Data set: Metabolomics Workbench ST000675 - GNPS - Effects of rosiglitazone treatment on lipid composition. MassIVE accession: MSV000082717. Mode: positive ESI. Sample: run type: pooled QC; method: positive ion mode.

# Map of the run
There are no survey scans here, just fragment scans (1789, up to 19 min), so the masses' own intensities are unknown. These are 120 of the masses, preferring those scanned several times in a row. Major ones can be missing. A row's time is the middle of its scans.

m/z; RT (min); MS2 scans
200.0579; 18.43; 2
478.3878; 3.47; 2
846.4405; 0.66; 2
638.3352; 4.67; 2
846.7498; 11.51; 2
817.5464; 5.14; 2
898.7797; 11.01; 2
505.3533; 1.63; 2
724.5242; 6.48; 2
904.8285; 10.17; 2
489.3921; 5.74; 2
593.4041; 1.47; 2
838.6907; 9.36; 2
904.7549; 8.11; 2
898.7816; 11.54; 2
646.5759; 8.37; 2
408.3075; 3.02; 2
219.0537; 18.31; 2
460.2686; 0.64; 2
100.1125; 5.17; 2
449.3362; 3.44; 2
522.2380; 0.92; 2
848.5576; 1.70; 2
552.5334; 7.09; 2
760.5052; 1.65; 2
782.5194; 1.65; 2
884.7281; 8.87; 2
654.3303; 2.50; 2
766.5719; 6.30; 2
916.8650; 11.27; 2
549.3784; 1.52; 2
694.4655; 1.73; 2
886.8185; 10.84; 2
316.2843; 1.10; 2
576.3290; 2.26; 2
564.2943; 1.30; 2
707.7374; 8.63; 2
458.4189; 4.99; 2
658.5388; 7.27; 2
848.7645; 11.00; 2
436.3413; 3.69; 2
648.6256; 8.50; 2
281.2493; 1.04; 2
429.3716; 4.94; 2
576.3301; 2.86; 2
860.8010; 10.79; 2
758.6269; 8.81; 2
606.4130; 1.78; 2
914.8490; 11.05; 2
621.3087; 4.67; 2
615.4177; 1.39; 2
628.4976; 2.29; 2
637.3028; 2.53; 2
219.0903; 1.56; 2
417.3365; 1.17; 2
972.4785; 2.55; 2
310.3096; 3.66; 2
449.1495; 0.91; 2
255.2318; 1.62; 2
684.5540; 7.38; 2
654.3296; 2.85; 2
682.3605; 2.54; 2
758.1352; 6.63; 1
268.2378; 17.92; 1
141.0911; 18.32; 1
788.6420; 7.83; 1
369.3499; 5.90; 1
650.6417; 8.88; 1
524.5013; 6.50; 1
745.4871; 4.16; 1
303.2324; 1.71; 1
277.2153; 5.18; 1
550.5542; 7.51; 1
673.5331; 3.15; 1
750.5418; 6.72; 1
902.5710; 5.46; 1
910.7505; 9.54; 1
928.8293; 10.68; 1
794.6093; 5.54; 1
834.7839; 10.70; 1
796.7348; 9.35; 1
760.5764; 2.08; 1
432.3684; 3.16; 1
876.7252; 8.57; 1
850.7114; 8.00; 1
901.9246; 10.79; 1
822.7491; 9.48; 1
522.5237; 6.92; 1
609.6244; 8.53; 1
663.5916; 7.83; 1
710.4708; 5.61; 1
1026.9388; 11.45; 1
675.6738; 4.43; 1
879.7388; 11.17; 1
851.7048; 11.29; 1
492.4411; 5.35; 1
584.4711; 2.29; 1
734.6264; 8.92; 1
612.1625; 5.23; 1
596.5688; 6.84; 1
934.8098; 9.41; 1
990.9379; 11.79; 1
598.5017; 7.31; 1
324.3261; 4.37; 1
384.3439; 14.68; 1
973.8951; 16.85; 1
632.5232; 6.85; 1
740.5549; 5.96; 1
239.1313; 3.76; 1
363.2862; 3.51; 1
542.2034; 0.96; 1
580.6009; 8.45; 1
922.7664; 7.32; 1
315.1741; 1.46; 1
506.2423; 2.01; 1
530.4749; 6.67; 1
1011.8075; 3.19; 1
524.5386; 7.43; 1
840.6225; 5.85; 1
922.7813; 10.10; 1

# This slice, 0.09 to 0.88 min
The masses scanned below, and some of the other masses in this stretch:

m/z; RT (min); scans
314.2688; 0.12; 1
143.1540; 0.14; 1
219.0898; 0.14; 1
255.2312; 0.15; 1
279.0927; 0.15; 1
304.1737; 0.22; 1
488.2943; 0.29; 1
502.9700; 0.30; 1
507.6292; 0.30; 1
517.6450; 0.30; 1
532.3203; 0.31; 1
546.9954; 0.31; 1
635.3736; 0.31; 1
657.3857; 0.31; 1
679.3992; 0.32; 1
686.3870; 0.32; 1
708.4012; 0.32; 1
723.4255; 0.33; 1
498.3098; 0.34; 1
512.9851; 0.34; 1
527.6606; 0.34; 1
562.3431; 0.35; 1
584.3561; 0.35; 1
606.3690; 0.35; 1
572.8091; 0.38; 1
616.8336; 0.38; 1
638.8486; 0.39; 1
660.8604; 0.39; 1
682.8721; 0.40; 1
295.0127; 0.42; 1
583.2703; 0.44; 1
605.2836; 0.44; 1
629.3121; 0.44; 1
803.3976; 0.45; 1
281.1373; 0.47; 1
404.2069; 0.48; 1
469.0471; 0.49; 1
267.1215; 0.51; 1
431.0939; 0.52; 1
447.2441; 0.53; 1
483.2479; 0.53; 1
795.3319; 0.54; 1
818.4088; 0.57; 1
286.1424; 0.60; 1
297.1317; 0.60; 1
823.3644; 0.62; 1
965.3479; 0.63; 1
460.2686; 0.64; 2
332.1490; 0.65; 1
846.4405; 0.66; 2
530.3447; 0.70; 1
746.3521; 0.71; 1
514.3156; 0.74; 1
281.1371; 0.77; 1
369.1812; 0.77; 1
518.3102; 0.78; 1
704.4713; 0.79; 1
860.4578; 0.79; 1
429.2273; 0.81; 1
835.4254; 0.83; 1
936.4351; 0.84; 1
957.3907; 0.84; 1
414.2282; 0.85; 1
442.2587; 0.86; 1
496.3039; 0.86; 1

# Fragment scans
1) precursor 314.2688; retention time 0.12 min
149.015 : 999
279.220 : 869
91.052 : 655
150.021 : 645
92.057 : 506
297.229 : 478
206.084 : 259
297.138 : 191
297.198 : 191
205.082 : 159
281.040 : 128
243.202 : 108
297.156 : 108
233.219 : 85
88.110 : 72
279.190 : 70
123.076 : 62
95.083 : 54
Ion formula probably C18H36NO3+. The call may need more than this one scan. Some main peaks are unassigned, so the spectrum may be mixed.

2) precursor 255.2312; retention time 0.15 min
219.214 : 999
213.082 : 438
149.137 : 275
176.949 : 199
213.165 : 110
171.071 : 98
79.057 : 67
Ion formula probably C16H31O2+.

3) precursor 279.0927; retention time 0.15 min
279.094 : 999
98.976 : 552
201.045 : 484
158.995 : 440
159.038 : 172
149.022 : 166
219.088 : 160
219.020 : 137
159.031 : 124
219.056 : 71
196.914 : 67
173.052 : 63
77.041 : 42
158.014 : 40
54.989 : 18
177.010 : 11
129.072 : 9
Composition C18H16OP+; not identified further. Some main peaks are unassigned, so the spectrum may be mixed.

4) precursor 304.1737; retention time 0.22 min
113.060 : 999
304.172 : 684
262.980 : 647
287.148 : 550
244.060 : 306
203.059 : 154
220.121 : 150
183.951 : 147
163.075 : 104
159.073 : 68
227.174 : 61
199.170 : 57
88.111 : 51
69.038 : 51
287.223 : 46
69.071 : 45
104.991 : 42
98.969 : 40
Neutral losses: NH3 to 287.148. Small ions: 88.111 C5H14N+.

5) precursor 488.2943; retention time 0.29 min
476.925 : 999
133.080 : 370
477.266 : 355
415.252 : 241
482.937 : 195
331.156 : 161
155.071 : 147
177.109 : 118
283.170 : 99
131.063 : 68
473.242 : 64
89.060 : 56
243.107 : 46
Small ions: 155.071 C8H11O3+, 89.060 C4H9O2+.

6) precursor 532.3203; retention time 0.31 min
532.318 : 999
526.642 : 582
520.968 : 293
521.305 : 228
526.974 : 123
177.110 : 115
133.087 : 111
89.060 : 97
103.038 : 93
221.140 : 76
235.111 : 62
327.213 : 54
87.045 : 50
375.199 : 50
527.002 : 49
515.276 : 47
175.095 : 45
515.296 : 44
Small ions: 89.060 C4H9O2+, 87.045 C4H7O2+. Commonly read as 89.060 (polyethylene glycol unit), though other structures fit.

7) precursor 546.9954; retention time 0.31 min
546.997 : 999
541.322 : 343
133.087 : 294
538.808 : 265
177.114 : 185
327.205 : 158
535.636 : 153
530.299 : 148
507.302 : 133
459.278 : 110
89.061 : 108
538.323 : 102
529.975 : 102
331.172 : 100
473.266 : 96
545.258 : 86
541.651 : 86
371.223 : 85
Small ions: 133.087 C6H13O3+, 89.061 C4H9O2+. Commonly read as 133.087 (polyethylene glycol unit), 89.061 (polyethylene glycol unit), though other structures fit.

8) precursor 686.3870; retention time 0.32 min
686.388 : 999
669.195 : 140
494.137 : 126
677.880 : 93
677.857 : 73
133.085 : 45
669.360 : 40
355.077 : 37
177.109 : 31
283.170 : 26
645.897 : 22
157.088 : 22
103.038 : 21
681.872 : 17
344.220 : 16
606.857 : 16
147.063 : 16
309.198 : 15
Neutral losses: NH3 to 669.360. Small ions: 103.038 C4H7O3+.

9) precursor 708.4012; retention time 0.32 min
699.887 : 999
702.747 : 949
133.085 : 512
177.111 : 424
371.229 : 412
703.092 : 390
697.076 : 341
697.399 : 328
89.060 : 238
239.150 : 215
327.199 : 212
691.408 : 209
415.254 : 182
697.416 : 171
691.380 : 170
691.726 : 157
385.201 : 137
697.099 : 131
Neutral losses: NH3 to 691.380. Small ions: 89.060 C4H9O2+. Commonly read as 89.060 (polyethylene glycol unit), though other structures fit.

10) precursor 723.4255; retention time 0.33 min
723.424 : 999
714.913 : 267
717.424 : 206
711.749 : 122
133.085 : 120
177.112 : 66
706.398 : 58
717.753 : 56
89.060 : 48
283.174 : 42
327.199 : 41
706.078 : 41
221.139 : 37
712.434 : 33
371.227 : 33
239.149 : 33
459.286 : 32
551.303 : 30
Small ions: 89.060 C4H9O2+. Commonly read as 89.060 (polyethylene glycol unit), though other structures fit.

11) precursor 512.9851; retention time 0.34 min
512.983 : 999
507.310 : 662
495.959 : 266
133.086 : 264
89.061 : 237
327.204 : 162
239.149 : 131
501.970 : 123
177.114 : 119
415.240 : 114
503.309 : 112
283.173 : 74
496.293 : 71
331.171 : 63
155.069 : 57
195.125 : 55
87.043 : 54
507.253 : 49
Neutral losses: NH3 to 495.959. Small ions: 133.086 C6H13O3+. Commonly read as 133.086 (polyethylene glycol unit), though other structures fit.

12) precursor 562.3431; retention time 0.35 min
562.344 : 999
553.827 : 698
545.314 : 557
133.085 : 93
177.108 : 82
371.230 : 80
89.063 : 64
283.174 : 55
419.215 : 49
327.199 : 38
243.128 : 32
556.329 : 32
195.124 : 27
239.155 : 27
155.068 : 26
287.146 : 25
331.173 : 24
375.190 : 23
Ion formula probably C24H52NO13+. The call may need more than this one scan.

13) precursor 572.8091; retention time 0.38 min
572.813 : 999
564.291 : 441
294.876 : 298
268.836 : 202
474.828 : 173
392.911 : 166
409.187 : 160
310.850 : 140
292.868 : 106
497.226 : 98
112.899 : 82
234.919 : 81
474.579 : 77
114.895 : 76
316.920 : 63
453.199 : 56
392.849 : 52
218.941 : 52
Reads as inorganic or metal-containing ion.

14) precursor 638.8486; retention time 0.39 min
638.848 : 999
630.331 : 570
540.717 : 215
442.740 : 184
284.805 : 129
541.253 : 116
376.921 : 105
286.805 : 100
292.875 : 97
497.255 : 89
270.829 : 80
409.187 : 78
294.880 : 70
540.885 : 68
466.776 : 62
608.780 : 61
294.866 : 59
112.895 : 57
Reads as inorganic or metal-containing ion.

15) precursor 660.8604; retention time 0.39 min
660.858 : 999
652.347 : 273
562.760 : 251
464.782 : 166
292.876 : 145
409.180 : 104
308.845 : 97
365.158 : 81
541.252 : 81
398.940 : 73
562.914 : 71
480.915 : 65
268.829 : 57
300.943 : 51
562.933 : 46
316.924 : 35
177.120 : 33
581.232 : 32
Reads as inorganic or metal-containing ion.

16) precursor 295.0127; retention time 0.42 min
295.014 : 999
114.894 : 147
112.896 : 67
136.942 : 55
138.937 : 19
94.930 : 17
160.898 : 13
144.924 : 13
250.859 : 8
Reads as inorganic or metal-containing ion.

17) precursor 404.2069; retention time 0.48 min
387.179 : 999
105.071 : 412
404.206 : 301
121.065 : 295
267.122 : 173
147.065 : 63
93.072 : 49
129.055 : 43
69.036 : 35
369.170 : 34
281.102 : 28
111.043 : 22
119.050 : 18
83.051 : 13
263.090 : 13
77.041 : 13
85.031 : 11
Likely formula C22H26O6 ([M+NH4]+, ion C22H30NO6+).
Peaks:
  m/z 121.065 C8H9O+
  m/z 129.055 C6H9O3+
  m/z 147.065 C6H11O4+
  m/z 267.122 C14H19O5+
  m/z 387.179 C22H27O6+ (NH3 lost)
  m/z 404.206 C22H30NO6+ (precursor)
Possible structures for C22H26O6 [M+NH4]+ (probability):
  Cc1ccc(C2OC3COC(c4ccc(C)cc4)OC3C(C(O)CO)O2)cc1 (0.47)
  Cc1cccc(C2OC3COC(c4cccc(C)c4)OC3C(C(O)CO)O2)c1 (0.06)
  Cc1ccccc1C1OC2COC(c3ccccc3C)OC2C(C(O)CO)O1 (0.05)
  Cc1ccc(C2OCC(C3OC(c4ccc(C)cc4)OC3C(O)CO)O2)cc1 (0.04)
  other (0.38)

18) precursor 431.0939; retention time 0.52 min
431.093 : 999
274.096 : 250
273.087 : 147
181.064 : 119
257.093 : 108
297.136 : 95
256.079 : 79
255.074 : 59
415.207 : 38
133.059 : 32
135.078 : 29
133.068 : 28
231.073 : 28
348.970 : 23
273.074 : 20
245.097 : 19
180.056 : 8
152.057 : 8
No annotation.

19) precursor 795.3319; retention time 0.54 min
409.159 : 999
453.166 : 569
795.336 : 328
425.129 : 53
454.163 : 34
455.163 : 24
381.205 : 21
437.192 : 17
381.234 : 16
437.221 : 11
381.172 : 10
Appears at about the same time as scan 17, and together they fit one molecule, C22H26O6, as [M+NH4]+ there and [2M+Na]+ here. That would make the ion C44H52NaO12+.
Peaks:
  m/z 409.159 C31H21O+
  m/z 453.166 C27H26NaO5+
  m/z 795.336 C44H52NaO12+ (precursor)

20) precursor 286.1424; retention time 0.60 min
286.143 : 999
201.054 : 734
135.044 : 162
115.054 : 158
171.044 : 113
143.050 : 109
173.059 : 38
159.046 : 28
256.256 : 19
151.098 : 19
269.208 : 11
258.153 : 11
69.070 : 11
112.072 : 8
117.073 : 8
Putatively Piperine (C17H19NO3, [M+H]+): O=C(C=CC=Cc1ccc2c(c1)OCO2)N1CCCCC1.
Peaks:
  m/z 115.054 C9H7+
  m/z 135.044 C8H7O2+
  m/z 143.050 C10H7O+
  m/z 171.044 C11H7O2+
  m/z 173.059 C11H9O2+
  m/z 201.054 C12H9O3+ (C5H11N lost)
  m/z 286.143 C17H20NO3+ (precursor)

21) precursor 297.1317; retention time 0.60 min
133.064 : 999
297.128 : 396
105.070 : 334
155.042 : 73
Ion formula probably C15H21O6+.
Peaks:
  m/z 105.070 C8H9+
  m/z 133.064 C9H9O+

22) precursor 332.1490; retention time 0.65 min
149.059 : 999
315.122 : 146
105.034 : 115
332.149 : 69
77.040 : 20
Likely Diethylene glycol dibenzoate, O=C(OCCOCCOC(=O)c1ccccc1)c1ccccc1 (C18H18O5, [M+NH4]+). Likely class: Benzene and substituted derivatives.
Peaks:
  m/z 105.034 C7H5O+ benzoyl
  m/z 149.059 C9H9O2+
  m/z 315.122 C18H19O5+ (NH3 lost)
  m/z 332.149 C18H22NO5+ (precursor)
Possible structures for C18H18O5 [M+NH4]+ (probability):
  Diethylene glycol dibenzoate, O=C(OCCOCCOC(=O)c1ccccc1)c1ccccc1 (0.87)
  other (0.13)

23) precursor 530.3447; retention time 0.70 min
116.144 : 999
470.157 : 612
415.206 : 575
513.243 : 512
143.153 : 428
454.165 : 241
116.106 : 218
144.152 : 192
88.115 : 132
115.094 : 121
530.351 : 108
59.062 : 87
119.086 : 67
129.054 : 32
Small ions: 119.086 C9H11+, 116.144 C7H18N+.

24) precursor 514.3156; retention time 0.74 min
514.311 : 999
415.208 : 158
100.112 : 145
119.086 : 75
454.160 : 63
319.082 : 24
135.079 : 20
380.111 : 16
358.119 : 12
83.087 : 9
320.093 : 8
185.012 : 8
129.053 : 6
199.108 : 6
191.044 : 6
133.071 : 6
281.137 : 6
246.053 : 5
Small ions: 119.086 C9H11+, 100.112 C6H14N+.

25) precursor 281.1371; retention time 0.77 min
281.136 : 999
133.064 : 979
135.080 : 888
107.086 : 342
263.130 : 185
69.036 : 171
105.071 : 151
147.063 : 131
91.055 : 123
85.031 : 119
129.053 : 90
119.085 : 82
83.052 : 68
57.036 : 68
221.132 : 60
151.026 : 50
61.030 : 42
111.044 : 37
Composition C15H21O5+; not identified further.
Peaks:
  m/z 91.055 C7H7+
  m/z 107.086 C8H11+
  m/z 119.085 C9H11+
  m/z 133.064 C9H9O+
  m/z 135.080 C9H11O+
  m/z 281.136 C15H21O5+ (precursor)

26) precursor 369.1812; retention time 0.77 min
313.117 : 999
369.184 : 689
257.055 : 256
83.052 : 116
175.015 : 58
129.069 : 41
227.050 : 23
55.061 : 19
Tentative formulas, best first: C21H25N2O4+ 0.21.

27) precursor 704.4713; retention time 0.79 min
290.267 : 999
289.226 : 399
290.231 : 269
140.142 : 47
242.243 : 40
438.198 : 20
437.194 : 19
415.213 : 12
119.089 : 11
Tentative formulas, best first: C40H66NO9+ 0.22.

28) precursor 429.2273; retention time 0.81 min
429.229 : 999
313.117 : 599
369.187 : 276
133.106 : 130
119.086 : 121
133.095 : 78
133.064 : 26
Ion formula probably C25H33O6+. A better scan would help confirm this.

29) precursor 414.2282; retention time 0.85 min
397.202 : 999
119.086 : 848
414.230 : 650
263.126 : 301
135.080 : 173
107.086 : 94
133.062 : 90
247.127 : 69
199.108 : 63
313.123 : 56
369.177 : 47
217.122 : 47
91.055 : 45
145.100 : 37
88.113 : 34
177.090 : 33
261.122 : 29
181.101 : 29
Likely formula C24H28O5 ([M+NH4]+, ion C24H32NO5+).
Peaks:
  m/z 107.086 C8H11+
  m/z 119.086 C9H11+
  m/z 135.080 C9H11O+
  m/z 217.122 C14H17O2+
  m/z 397.202 C24H29O5+ (NH3 lost)
  m/z 414.230 C24H32NO5+ (precursor)

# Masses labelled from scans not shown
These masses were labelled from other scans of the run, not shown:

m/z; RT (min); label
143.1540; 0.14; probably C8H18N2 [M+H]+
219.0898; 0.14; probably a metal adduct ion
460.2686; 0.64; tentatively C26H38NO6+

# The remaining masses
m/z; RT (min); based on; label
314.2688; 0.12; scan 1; tentatively C18H36NO3+ (the spectrum may be mixed)
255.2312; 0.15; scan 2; tentatively C16H31O2+
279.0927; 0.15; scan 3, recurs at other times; probably C18H16OP+ (the spectrum may be mixed) (perhaps background, or a peak's tail)
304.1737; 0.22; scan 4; unknown
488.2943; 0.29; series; probably a PEG-type polymer or detergent, one of a series with steps of C2H4O
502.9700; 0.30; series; probably a PEG-type polymer or detergent, one of a series with steps of C2H4O
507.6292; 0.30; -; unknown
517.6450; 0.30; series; probably a PEG-type polymer or detergent, one of a series with steps of C2H4O
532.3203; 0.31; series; probably a PEG-type polymer or detergent, one of a series with steps of C2H4O
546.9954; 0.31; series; probably a PEG-type polymer or detergent, one of a series with steps of C2H4O
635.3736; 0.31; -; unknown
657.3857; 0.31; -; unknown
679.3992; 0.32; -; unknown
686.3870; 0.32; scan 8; unknown
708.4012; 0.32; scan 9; unknown
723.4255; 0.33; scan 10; unknown
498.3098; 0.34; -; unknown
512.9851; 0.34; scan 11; unknown
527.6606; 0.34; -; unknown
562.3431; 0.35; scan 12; tentatively C24H52NO13+
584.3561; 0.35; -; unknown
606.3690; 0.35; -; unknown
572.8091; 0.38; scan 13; probably an inorganic or metal-containing ion
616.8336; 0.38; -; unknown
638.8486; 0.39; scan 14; probably an inorganic or metal-containing ion
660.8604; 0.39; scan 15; probably an inorganic or metal-containing ion
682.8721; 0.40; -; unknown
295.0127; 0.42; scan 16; probably an inorganic or metal-containing ion
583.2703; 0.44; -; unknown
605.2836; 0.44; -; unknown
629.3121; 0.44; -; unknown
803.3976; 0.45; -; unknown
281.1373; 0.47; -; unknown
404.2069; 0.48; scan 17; probably C22H26O6 [M+NH4]+
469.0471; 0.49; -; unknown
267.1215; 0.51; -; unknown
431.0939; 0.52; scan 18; unknown
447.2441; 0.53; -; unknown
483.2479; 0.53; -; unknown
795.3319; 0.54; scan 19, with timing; probably [2M+Na]+ of the molecule that gives 404.2069 (C22H26O6)
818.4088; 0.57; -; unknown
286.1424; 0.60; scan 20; putatively Piperine, C17H19NO3 [M+H]+
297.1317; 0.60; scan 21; tentatively C15H21O6+
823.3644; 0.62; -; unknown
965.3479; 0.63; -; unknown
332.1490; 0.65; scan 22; likely Diethylene glycol dibenzoate, C18H18O5 [M+NH4]+, usually a lab contaminant
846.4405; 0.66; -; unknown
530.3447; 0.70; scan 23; unknown
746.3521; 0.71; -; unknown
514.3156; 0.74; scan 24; unknown
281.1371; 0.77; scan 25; C15H21O5+
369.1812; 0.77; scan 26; unknown
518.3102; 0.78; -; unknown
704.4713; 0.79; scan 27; unknown
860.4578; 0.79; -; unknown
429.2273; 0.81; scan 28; tentatively C25H33O6+
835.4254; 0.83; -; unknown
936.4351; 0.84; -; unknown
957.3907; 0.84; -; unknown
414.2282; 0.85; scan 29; probably C24H28O5 [M+NH4]+
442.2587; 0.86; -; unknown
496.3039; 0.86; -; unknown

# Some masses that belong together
- At 0.48 min, 2 masses probably come from one molecule, C22H26O6: 404.2069 [M+NH4]+ and 795.3319 [2M+Na]+.